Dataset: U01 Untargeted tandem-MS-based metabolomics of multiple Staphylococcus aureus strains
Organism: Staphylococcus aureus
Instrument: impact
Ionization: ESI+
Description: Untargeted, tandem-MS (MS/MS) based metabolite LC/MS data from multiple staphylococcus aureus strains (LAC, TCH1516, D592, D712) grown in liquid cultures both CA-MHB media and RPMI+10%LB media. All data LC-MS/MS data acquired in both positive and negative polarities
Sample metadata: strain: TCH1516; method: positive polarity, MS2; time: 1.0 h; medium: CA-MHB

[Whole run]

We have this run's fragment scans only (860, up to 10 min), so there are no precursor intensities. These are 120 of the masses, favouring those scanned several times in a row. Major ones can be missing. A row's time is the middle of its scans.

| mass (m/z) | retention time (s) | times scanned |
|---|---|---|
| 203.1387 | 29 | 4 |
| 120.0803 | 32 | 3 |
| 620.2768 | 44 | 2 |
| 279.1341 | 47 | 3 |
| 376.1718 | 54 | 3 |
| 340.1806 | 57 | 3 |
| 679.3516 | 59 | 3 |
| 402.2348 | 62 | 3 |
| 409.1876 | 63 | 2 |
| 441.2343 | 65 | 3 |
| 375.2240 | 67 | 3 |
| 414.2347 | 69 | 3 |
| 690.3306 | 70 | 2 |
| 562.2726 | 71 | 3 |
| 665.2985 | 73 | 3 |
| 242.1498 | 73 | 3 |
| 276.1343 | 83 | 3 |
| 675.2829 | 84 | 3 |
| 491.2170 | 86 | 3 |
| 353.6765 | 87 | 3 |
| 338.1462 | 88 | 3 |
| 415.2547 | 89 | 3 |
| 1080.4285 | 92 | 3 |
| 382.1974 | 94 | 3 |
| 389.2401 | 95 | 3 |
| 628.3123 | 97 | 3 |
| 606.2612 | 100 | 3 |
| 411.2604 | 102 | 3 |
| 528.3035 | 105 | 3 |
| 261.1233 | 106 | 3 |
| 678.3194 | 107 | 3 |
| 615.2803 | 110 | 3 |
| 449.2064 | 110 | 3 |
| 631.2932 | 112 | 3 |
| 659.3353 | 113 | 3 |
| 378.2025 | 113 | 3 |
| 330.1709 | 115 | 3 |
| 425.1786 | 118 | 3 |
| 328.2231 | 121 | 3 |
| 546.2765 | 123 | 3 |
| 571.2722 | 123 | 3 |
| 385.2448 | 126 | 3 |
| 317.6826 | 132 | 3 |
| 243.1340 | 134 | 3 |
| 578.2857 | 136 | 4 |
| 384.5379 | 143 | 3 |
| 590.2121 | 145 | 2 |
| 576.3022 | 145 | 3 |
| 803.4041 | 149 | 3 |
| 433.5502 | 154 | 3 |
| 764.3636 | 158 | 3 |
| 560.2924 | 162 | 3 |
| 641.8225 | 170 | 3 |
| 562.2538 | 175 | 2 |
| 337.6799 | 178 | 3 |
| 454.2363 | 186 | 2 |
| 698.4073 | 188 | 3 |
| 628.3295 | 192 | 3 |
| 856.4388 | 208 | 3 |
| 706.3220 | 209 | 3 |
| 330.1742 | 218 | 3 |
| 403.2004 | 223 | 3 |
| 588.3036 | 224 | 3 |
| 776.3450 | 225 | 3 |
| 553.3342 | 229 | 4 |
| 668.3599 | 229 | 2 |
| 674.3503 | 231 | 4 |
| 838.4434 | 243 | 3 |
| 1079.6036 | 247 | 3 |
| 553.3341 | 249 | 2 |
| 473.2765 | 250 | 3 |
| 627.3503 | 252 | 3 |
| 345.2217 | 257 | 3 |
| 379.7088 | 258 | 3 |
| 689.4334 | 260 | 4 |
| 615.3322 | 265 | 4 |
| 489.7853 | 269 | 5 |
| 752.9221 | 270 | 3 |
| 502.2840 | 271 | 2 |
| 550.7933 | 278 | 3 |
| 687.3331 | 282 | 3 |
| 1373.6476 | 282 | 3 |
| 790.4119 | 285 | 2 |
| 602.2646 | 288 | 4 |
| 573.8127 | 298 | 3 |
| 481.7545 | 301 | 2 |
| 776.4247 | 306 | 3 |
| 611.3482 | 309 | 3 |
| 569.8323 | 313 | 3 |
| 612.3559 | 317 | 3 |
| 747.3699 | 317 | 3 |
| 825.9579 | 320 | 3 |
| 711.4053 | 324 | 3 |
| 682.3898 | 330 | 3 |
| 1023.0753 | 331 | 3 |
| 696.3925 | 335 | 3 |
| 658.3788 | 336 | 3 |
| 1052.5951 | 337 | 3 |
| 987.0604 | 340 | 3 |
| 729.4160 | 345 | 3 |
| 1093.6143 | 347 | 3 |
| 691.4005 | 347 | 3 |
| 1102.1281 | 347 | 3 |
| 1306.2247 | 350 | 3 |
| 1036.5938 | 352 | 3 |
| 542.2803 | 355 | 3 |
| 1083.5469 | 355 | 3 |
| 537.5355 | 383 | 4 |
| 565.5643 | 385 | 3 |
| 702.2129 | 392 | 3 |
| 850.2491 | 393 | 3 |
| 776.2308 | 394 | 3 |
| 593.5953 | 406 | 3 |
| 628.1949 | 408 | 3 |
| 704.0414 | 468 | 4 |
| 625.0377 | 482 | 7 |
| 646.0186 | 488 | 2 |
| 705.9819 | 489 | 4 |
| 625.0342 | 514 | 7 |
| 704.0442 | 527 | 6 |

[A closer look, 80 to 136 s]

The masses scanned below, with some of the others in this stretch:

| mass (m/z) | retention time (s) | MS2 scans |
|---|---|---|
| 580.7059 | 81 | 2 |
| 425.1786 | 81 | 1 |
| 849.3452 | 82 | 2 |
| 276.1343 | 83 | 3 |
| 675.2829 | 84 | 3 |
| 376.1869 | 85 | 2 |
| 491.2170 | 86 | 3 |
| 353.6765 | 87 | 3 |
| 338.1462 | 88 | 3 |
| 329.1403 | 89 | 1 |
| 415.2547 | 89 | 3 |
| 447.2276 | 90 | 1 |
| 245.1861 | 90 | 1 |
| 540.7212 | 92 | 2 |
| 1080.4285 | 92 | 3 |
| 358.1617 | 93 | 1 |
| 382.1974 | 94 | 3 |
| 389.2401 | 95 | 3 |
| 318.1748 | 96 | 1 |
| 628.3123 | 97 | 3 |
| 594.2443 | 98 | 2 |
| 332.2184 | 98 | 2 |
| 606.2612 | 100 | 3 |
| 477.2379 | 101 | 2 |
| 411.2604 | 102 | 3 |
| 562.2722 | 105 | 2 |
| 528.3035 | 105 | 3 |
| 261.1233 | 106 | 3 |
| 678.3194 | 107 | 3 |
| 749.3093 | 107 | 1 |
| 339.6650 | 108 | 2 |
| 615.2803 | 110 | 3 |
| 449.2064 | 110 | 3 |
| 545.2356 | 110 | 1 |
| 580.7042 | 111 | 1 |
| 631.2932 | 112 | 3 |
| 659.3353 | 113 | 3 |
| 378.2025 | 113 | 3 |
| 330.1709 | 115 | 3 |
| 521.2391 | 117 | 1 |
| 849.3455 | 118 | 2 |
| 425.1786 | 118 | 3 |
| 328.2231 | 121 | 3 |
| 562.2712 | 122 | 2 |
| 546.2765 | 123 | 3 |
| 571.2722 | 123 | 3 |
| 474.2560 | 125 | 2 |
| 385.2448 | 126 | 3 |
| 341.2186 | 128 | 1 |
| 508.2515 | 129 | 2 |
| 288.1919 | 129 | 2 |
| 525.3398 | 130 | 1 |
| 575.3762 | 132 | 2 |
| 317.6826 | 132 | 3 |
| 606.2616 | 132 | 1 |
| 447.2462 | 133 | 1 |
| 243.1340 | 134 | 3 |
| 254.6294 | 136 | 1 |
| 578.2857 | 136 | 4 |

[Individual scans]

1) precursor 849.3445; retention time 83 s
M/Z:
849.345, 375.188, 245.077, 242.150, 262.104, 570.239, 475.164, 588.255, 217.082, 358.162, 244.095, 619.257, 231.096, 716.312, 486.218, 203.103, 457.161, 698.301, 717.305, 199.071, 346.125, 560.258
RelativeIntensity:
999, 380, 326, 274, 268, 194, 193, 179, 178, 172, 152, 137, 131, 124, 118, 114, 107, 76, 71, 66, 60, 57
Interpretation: Ion formula probably C33H53N8O18+.
Assigned peaks: 849.345 C33H53N8O18+ (precursor); 244.095 C14H14NO3+

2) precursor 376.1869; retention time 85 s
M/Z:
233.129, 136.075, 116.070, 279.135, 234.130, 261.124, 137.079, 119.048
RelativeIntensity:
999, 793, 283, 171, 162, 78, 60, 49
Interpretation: Tentatively Pro-Tyr-Pro, O=C(NC(Cc1ccc(O)cc1)C(=O)N1CCCC1C(=O)O)C1CCCN1 or a related isomer (C19H25N3O5, [M+H]+). Class: Polypeptides.
Assigned peaks: 233.129 C13H17N2O2+; 136.075 C8H10NO+; 119.048 C8H7O+; 116.070 C5H10NO2+

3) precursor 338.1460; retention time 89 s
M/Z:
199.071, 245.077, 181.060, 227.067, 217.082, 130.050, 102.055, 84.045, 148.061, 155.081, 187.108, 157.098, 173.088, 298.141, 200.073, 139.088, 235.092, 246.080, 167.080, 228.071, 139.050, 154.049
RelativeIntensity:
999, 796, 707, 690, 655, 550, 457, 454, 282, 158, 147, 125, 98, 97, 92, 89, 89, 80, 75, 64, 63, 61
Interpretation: Fragments with one fitting formula: 102.055 C4H8NO2+, 84.045 C4H6NO+. Often a marker: 84.045 (glutamate or glutamine fragment); isomers are possible.

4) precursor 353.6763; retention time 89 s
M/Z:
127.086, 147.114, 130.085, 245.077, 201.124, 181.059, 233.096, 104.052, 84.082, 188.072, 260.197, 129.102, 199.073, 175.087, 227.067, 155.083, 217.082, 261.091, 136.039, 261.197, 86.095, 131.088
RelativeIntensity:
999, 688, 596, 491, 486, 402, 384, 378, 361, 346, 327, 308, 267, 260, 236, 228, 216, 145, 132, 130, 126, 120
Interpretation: Fragments with one fitting formula: 86.095 C5H12N+, 84.082 C5H10N+. Often a marker: 84.082 (lysine or pipecolate immonium); isomers are possible.

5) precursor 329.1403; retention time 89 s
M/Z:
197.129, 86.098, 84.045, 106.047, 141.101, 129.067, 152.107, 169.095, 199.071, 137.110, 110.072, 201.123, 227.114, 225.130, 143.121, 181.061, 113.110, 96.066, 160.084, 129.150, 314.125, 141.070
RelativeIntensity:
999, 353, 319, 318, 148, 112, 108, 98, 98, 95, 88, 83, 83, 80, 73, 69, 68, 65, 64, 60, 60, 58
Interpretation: Fragments with one fitting formula: 152.107 C9H14NO+, 141.070 C11H9+.

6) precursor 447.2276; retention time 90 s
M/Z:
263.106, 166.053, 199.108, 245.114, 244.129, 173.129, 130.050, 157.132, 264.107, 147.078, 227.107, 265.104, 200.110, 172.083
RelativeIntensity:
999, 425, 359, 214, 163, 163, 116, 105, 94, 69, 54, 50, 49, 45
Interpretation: Reads as magnesium adduct ion (MgC15H36N4O8Na+).

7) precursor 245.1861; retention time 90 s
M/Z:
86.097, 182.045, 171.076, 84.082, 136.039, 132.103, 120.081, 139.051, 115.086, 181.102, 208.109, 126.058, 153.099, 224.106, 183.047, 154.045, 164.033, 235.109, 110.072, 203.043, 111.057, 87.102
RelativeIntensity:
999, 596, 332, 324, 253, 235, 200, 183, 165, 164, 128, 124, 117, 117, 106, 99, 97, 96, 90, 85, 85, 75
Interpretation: Ion formula probably C12H25N2O3+. Some main peaks are unassigned, so the spectrum may be mixed.

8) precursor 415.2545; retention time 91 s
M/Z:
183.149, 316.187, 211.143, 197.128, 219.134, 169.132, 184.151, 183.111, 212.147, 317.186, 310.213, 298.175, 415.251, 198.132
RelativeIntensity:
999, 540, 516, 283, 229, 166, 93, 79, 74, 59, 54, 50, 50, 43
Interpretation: C19H35N4O6+; most likely C19H34N4O6 as [M+H]+. No structure assigned. Class: Polypeptides.
Assigned peaks: 415.251 C19H35N4O6+ (precursor); 317.186 C18H25N2O3+; 316.187 C14H26N3O5+ loss of C5H9NO; 310.213 C16H28N3O3+; 298.175 C14H24N3O4+; 219.134 C9H19N2O4+; 211.143 C11H19N2O2+; 197.128 C10H17N2O2+; 183.149 C10H19N2O+; 183.111 C9H15N2O2+; 169.132 C9H17N2O+

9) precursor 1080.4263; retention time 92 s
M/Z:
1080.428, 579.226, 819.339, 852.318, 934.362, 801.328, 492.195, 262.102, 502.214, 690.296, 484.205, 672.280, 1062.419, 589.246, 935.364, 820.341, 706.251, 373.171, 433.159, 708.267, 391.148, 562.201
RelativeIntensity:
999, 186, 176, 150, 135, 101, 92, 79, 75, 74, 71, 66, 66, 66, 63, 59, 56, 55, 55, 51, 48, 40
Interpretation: Losses from the precursor: C6H10O4 to 934.362.

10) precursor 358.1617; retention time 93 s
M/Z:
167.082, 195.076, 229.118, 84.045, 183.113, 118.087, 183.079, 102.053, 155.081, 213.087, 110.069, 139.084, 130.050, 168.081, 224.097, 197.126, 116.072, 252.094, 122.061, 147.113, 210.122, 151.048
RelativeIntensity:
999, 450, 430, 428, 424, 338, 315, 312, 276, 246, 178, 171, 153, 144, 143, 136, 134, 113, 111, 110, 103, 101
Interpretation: Ion formula probably C15H24N3O7+. The call may need more than this one scan.
Assigned peaks: 229.118 C10H17N2O4+; 213.087 C9H13N2O4+; 210.122 C10H16N3O2+; 197.126 C10H17N2O2+; 195.076 C9H11N2O3+; 183.113 C9H15N2O2+; 183.079 C13H11O+; 168.081 C12H10N+; 167.082 C8H11N2O2+; 155.081 C7H11N2O2+; 151.048 C7H7N2O2+; 147.113 C6H15N2O2+; 130.050 C5H8NO3+; 118.087 C5H12NO2+; 102.053 C4H8NO2+; 84.045 C4H6NO+

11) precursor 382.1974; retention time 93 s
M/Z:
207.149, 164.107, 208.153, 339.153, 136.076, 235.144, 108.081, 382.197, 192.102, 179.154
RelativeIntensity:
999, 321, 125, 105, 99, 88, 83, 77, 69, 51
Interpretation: Ion formula probably C18H28N3O6+.
Assigned peaks: 382.197 C18H28N3O6+ (precursor); 339.153 C16H23N2O6+ loss of C2H5N; 235.144 C13H19N2O2+; 207.149 C12H19N2O+; 192.102 C11H14NO2+; 179.154 C11H19N2+; 164.107 C10H14NO+; 136.076 C8H10NO+; 108.081 C7H10N+

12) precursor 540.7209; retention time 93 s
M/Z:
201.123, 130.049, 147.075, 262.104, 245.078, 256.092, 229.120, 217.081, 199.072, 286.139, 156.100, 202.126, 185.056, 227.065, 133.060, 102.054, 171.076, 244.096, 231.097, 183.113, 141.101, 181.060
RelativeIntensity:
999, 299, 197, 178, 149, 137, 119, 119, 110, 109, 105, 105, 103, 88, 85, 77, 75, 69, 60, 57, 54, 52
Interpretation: Fragments with one fitting formula: 147.075 C5H11N2O3+, 130.049 C5H8NO3+, 102.054 C4H8NO2+.

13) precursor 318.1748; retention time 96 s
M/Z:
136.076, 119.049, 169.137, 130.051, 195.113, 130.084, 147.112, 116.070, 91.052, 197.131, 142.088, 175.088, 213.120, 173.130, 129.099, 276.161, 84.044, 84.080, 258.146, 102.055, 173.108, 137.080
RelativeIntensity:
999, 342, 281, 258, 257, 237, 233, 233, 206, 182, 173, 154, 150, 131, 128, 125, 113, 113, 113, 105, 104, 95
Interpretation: Fragments with one fitting formula: 116.070 C5H10NO2+, 102.055 C4H8NO2+, 84.080 C5H10N+.

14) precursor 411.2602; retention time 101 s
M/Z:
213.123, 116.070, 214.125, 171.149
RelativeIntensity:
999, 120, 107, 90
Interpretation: Likely CC(C)C(N)C(=O)NC(C(=O)N1CCCC1C(=O)N1CCCC1C(=O)O)C(C)C or a close isomer (C20H34N4O5, [M+H]+). Class: Polypeptides.
Assigned peaks: 213.123 C10H17N2O3+; 171.149 C9H19N2O+; 116.070 C5H10NO2+

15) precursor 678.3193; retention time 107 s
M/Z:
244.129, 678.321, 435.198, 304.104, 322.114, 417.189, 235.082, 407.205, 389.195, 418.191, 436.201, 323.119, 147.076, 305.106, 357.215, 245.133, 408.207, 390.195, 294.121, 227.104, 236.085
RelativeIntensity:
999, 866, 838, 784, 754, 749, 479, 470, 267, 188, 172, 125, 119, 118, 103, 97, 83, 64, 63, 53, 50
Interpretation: Ion formula probably C29H44N9O10+.
Assigned peaks: 678.321 C29H44N9O10+ (precursor); 147.076 C5H11N2O3+

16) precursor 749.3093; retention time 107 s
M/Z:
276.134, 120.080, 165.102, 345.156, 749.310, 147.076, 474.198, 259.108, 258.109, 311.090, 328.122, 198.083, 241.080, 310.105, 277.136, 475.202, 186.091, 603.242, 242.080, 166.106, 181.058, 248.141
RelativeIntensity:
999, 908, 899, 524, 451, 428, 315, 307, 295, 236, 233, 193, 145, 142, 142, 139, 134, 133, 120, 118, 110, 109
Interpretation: Ion formula probably C32H45N8O13+.
Assigned peaks: 749.310 C32H45N8O13+ (precursor); 276.134 C14H18N3O3+; 248.141 C18H18N+; 242.080 C14H12NO3+; 186.091 C12H12NO+; 165.102 C9H13N2O+; 147.076 C5H11N2O3+; 120.080 C8H10N+
Ranked candidates for C32H44N8O13 [M+H]+: C=C(NC(=O)C(CCC(N)=O)NC(=O)C(N)Cc1ccccc1)C(=O)NC(CCC(=O)O)C(=O)NC(CCC(=O)O)C(=O)NC(CCC(N)=O)C(=O)O (in silico): 0.12; other: 0.88

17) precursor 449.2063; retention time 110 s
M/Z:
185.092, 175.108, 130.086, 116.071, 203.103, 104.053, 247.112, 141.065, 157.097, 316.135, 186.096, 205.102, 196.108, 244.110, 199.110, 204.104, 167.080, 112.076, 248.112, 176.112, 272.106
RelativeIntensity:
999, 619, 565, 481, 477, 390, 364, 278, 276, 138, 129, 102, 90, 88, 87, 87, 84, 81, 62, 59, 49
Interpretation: Tentatively CSCCC(NC(=O)C(NC(=O)C(N)C(C)O)C(C)O)C(=O)N1CCCC1C(=O)O or a related isomer (C18H32N4O7S, [M+H]+). Class: Carboxylic acids and derivatives.
Assigned peaks: 316.135 C14H22NO7+; 248.112 C10H18NO6+; 247.112 C10H19N2O3S+; 203.103 C8H15N2O4+; 199.110 C14H15O+; 185.092 C8H13N2O3+; 175.108 C7H15N2O3+; 167.080 C8H11N2O2+; 157.097 C7H13N2O2+; 141.065 C6H9N2O2+; 130.086 C6H12NO2+; 116.071 C5H10NO2+; 112.076 C6H10NO+; 104.053 C4H10NS+

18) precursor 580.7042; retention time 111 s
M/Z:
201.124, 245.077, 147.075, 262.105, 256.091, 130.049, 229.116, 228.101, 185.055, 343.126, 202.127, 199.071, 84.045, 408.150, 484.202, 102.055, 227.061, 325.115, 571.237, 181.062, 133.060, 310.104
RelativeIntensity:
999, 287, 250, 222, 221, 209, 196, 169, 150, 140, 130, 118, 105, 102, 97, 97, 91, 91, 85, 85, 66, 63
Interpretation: Fragments with one fitting formula: 147.075 C5H11N2O3+, 130.049 C5H8NO3+, 102.055 C4H8NO2+, 84.045 C4H6NO+.

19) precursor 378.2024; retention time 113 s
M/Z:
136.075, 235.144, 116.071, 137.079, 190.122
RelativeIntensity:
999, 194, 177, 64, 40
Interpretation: Likely Tyr-Val-Pro, CC(C)C(NC(=O)C(N)Cc1ccc(O)cc1)C(=O)N1CCCC1C(=O)O or a close isomer (C19H27N3O5, [M+H]+). Class: Carboxylic acids and derivatives.
Assigned peaks: 235.144 C13H19N2O2+; 190.122 C12H16NO+; 136.075 C8H10NO+; 116.071 C5H10NO2+

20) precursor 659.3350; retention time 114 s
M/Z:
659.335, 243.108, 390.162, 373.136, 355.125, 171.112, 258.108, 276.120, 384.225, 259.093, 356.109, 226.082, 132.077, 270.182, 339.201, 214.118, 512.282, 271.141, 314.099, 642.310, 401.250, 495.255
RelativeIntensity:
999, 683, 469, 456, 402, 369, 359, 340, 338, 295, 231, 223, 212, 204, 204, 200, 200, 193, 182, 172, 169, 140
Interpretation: C27H47N8O11+; most likely C27H46N8O11 as [M+H]+. No structure assigned.
Assigned peaks: 659.335 C27H47N8O11+ (precursor); 642.310 C27H44N7O11+ loss of NH3; 373.136 C14H21N4O8+; 214.118 C9H16N3O3+; 171.112 C8H15N2O2+; 132.077 C4H10N3O2+
Ranked candidates for C27H46N8O11 [M+H]+: CCC(C)C(N)C(=O)NCC(=O)NC(C(=O)NC(CC(N)=O)C(=O)NC(CCC(N)=O)C(=O)NC(CCC(=O)O)C(=O)O)C(C)C (in silico): 0.16; other: 0.84

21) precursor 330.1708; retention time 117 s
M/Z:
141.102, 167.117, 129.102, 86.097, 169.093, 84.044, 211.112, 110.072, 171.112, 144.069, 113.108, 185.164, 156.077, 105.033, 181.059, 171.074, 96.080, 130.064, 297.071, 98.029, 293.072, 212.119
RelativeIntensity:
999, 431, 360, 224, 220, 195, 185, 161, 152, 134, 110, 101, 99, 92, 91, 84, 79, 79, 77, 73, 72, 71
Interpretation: Fragments with one fitting formula: 130.064 C9H8N+, 113.108 C6H13N2+, 86.097 C5H12N+, 84.044 C4H6NO+. Often a marker: 86.097 (leucine or isoleucine immonium), 84.044 (glutamate or glutamine fragment); isomers are possible.

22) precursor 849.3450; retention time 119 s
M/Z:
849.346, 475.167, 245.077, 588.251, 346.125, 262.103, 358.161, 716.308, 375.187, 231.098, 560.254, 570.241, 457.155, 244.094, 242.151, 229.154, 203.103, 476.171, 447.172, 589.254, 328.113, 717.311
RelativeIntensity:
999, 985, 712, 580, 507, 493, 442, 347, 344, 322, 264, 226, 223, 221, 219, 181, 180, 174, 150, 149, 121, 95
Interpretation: Ion formula probably C33H53N8O18+.
Assigned peaks: 849.346 C33H53N8O18+ (precursor); 229.154 C11H21N2O3+

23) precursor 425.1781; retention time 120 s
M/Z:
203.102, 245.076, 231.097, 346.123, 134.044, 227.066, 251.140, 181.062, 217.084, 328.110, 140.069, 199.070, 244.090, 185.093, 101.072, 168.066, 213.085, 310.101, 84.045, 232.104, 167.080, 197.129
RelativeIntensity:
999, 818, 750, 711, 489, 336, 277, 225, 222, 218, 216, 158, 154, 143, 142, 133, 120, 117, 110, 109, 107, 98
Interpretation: Losses from the precursor: C12H20O10 to 101.072. Fragments with one fitting formula: 101.072 C4H9N2O+.

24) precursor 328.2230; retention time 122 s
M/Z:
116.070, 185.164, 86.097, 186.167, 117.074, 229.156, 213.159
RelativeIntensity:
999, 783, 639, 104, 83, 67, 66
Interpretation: C16H30N3O4+; most likely C16H29N3O4 as [M+H]+. No structure assigned. Class: Carboxylic acids and derivatives.
Assigned peaks: 213.159 C11H21N2O2+; 185.164 C10H21N2O+; 116.070 C5H10NO2+; 86.097 C5H12N+
Ranked candidates for C16H29N3O4 [M+H]+: Ile-Val-Pro, CCC(C)C(N)C(=O)NC(C(=O)N1CCCC1C(=O)O)C(C)C: 0.10; Val-Ile-Pro, CCC(C)C(NC(=O)C(N)C(C)C)C(=O)N1CCCC1C(=O)O: 0.08; Leu-Val-Pro, CC(C)CC(N)C(=O)NC(C(=O)N1CCCC1C(=O)O)C(C)C: 0.06; Val-Leu-Pro, CC(C)CC(NC(=O)C(N)C(C)C)C(=O)N1CCCC1C(=O)O: 0.04; other: 0.72

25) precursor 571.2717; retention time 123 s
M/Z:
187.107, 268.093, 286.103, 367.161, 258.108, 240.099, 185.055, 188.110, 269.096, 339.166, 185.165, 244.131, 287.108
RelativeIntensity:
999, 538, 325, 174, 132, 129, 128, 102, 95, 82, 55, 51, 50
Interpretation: C24H39N6O10+; most likely C24H38N6O10 as [M+H]+. No structure assigned.
Assigned peaks: 339.166 C15H23N4O5+; 286.103 C11H16N3O6+; 258.108 C10H16N3O5+; 244.131 C15H18NO2+; 187.107 C8H15N2O3+; 185.165 C10H21N2O+

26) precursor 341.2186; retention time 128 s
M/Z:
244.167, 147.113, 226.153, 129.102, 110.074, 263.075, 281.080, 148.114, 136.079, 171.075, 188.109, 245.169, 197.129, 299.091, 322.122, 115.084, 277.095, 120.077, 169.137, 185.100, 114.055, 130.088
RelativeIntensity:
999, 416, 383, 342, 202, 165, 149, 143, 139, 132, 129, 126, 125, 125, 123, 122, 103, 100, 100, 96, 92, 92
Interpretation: C16H29N4O4+; most likely C16H28N4O4 as [M+H]+. No structure assigned. A better scan would help confirm this.
Assigned peaks: 226.153 C11H20N3O2+; 171.075 C7H11N2O3+; 147.113 C6H15N2O2+; 129.102 C6H13N2O+; 120.077 C3H10N3O2+; 114.055 C5H8NO2+
Ranked candidates for C16H28N4O4 [M+H]+: prolylprolyllysine, NCCCCC(NC(=O)C1CCCN1C(=O)C1CCCN1)C(=O)O: 0.31; other: 0.69

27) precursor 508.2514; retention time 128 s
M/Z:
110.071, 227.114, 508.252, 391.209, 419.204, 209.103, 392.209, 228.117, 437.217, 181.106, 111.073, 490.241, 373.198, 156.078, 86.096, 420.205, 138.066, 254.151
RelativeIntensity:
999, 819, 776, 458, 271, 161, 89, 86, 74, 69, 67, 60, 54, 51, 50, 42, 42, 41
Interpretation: C22H34N7O7+; most likely C22H33N7O7 as [M+H]+. No structure assigned. Class: Polypeptides.
Assigned peaks: 508.252 C22H34N7O7+ (precursor); 490.241 C22H32N7O6+ loss of H2O; 392.209 C15H30N5O7+; 391.209 C18H27N6O4+; 227.114 C9H15N4O3+; 138.066 C6H8N3O+; 110.071 C5H8N3+; 86.096 C5H12N+

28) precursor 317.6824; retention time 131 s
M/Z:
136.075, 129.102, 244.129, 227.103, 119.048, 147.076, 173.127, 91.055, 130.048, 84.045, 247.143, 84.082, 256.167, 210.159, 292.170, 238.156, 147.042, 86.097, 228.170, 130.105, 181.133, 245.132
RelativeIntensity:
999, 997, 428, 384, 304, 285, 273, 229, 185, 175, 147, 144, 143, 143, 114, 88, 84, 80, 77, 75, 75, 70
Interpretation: Fragments with one fitting formula: 86.097 C5H12N+, 84.082 C5H10N+, 84.045 C4H6NO+. Often a marker: 84.045 (glutamate or glutamine fragment); isomers are possible.

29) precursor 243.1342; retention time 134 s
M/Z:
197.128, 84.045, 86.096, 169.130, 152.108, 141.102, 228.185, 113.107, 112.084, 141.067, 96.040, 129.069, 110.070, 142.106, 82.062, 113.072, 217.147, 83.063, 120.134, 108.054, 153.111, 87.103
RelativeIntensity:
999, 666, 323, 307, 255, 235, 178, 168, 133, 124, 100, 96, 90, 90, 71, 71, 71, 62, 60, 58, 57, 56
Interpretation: C11H19N2O4+; most likely C11H18N2O4 as [M+H]+. No structure assigned. Class: Carboxylic acids and derivatives.
Assigned peaks: 197.128 C10H17N2O2+ loss of CH2O2; 141.102 C7H13N2O+; 129.069 C10H9+; 113.107 C6H13N2+; 86.096 C5H12N+; 84.045 C4H6NO+
Ranked candidates for C11H18N2O4 [M+H]+: Pyroglutamylleucine, CC(C)CC(NC(=O)C1CCC(=O)N1)C(=O)O: 0.15; other: 0.85

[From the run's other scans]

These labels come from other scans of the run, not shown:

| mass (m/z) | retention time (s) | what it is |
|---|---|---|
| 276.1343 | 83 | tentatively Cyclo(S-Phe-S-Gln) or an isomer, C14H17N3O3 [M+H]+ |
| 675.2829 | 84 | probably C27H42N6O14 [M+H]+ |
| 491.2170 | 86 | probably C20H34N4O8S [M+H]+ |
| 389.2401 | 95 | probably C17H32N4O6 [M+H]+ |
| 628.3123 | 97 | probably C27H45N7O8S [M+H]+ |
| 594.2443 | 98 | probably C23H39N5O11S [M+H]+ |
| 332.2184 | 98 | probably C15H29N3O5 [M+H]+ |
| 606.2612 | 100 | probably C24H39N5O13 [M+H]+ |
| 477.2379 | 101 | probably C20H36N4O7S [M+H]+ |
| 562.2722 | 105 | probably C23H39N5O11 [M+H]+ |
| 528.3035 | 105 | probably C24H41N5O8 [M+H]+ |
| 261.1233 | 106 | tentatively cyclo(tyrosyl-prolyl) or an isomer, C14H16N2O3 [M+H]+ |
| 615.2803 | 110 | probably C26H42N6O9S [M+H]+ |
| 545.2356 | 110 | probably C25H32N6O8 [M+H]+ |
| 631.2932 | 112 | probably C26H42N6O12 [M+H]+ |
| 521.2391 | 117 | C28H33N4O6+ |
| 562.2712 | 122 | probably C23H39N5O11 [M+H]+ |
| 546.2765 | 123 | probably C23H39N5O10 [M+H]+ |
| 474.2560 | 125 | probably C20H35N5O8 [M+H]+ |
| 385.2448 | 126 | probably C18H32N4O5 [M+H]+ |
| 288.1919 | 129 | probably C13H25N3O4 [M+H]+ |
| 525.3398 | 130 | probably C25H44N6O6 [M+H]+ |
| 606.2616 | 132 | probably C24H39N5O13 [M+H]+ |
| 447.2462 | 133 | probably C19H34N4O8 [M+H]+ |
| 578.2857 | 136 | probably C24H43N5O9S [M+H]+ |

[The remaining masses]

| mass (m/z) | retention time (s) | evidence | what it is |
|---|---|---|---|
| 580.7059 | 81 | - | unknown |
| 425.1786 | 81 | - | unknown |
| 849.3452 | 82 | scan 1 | tentatively C33H53N8O18+ |
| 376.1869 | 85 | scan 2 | tentatively Pro-Tyr-Pro or an isomer, C19H25N3O5 [M+H]+ |
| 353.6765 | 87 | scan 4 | unknown |
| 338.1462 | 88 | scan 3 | unknown |
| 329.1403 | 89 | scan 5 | unknown |
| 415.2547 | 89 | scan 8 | probably C19H34N4O6 [M+H]+ |
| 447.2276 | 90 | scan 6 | probably a magnesium adduct ion |
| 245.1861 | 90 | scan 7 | tentatively C12H25N2O3+ (the spectrum may be mixed) |
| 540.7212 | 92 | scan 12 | unknown |
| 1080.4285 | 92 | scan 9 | unknown |
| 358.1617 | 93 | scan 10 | tentatively C15H24N3O7+ |
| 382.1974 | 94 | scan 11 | tentatively C18H28N3O6+ |
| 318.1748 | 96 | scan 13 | unknown |
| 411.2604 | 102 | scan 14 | likely CC(C)C(N)C(=O)NC(C(=O)N1CCCC1C(=O)N1CCCC1C(=O)O)C(C)C or an isomer, C20H34N4O5 [M+H]+ |
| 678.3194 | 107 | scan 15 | tentatively C29H44N9O10+ |
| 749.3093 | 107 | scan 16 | tentatively C32H45N8O13+ |
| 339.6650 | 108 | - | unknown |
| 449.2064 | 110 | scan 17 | tentatively CSCCC(NC(=O)C(NC(=O)C(N)C(C)O)C(C)O)C(=O)N1CCCC1C(=O)O or an isomer, C18H32N4O7S [M+H]+ |
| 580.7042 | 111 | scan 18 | unknown |
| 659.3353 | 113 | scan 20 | probably C27H46N8O11 [M+H]+ |
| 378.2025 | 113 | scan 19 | likely Tyr-Val-Pro or an isomer, C19H27N3O5 [M+H]+ |
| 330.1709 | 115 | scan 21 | unknown |
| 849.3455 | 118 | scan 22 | tentatively C33H53N8O18+ |
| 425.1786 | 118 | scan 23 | unknown |
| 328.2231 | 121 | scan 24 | probably C16H29N3O4 [M+H]+ |
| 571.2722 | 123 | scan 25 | probably C24H38N6O10 [M+H]+ |
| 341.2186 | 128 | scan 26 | probably C16H28N4O4 [M+H]+ |
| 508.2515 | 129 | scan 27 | probably C22H33N7O7 [M+H]+ |
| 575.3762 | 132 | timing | probably [2M+H]+ of the molecule that gives 288.1919 (C13H25N3O4) |
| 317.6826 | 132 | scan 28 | unknown |
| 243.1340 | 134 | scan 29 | probably C11H18N2O4 [M+H]+ |
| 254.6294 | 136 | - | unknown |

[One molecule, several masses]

- At 129 s, 2 masses probably come from one molecule, C13H25N3O4: 288.1919 [M+H]+ and 575.3762 [2M+H]+.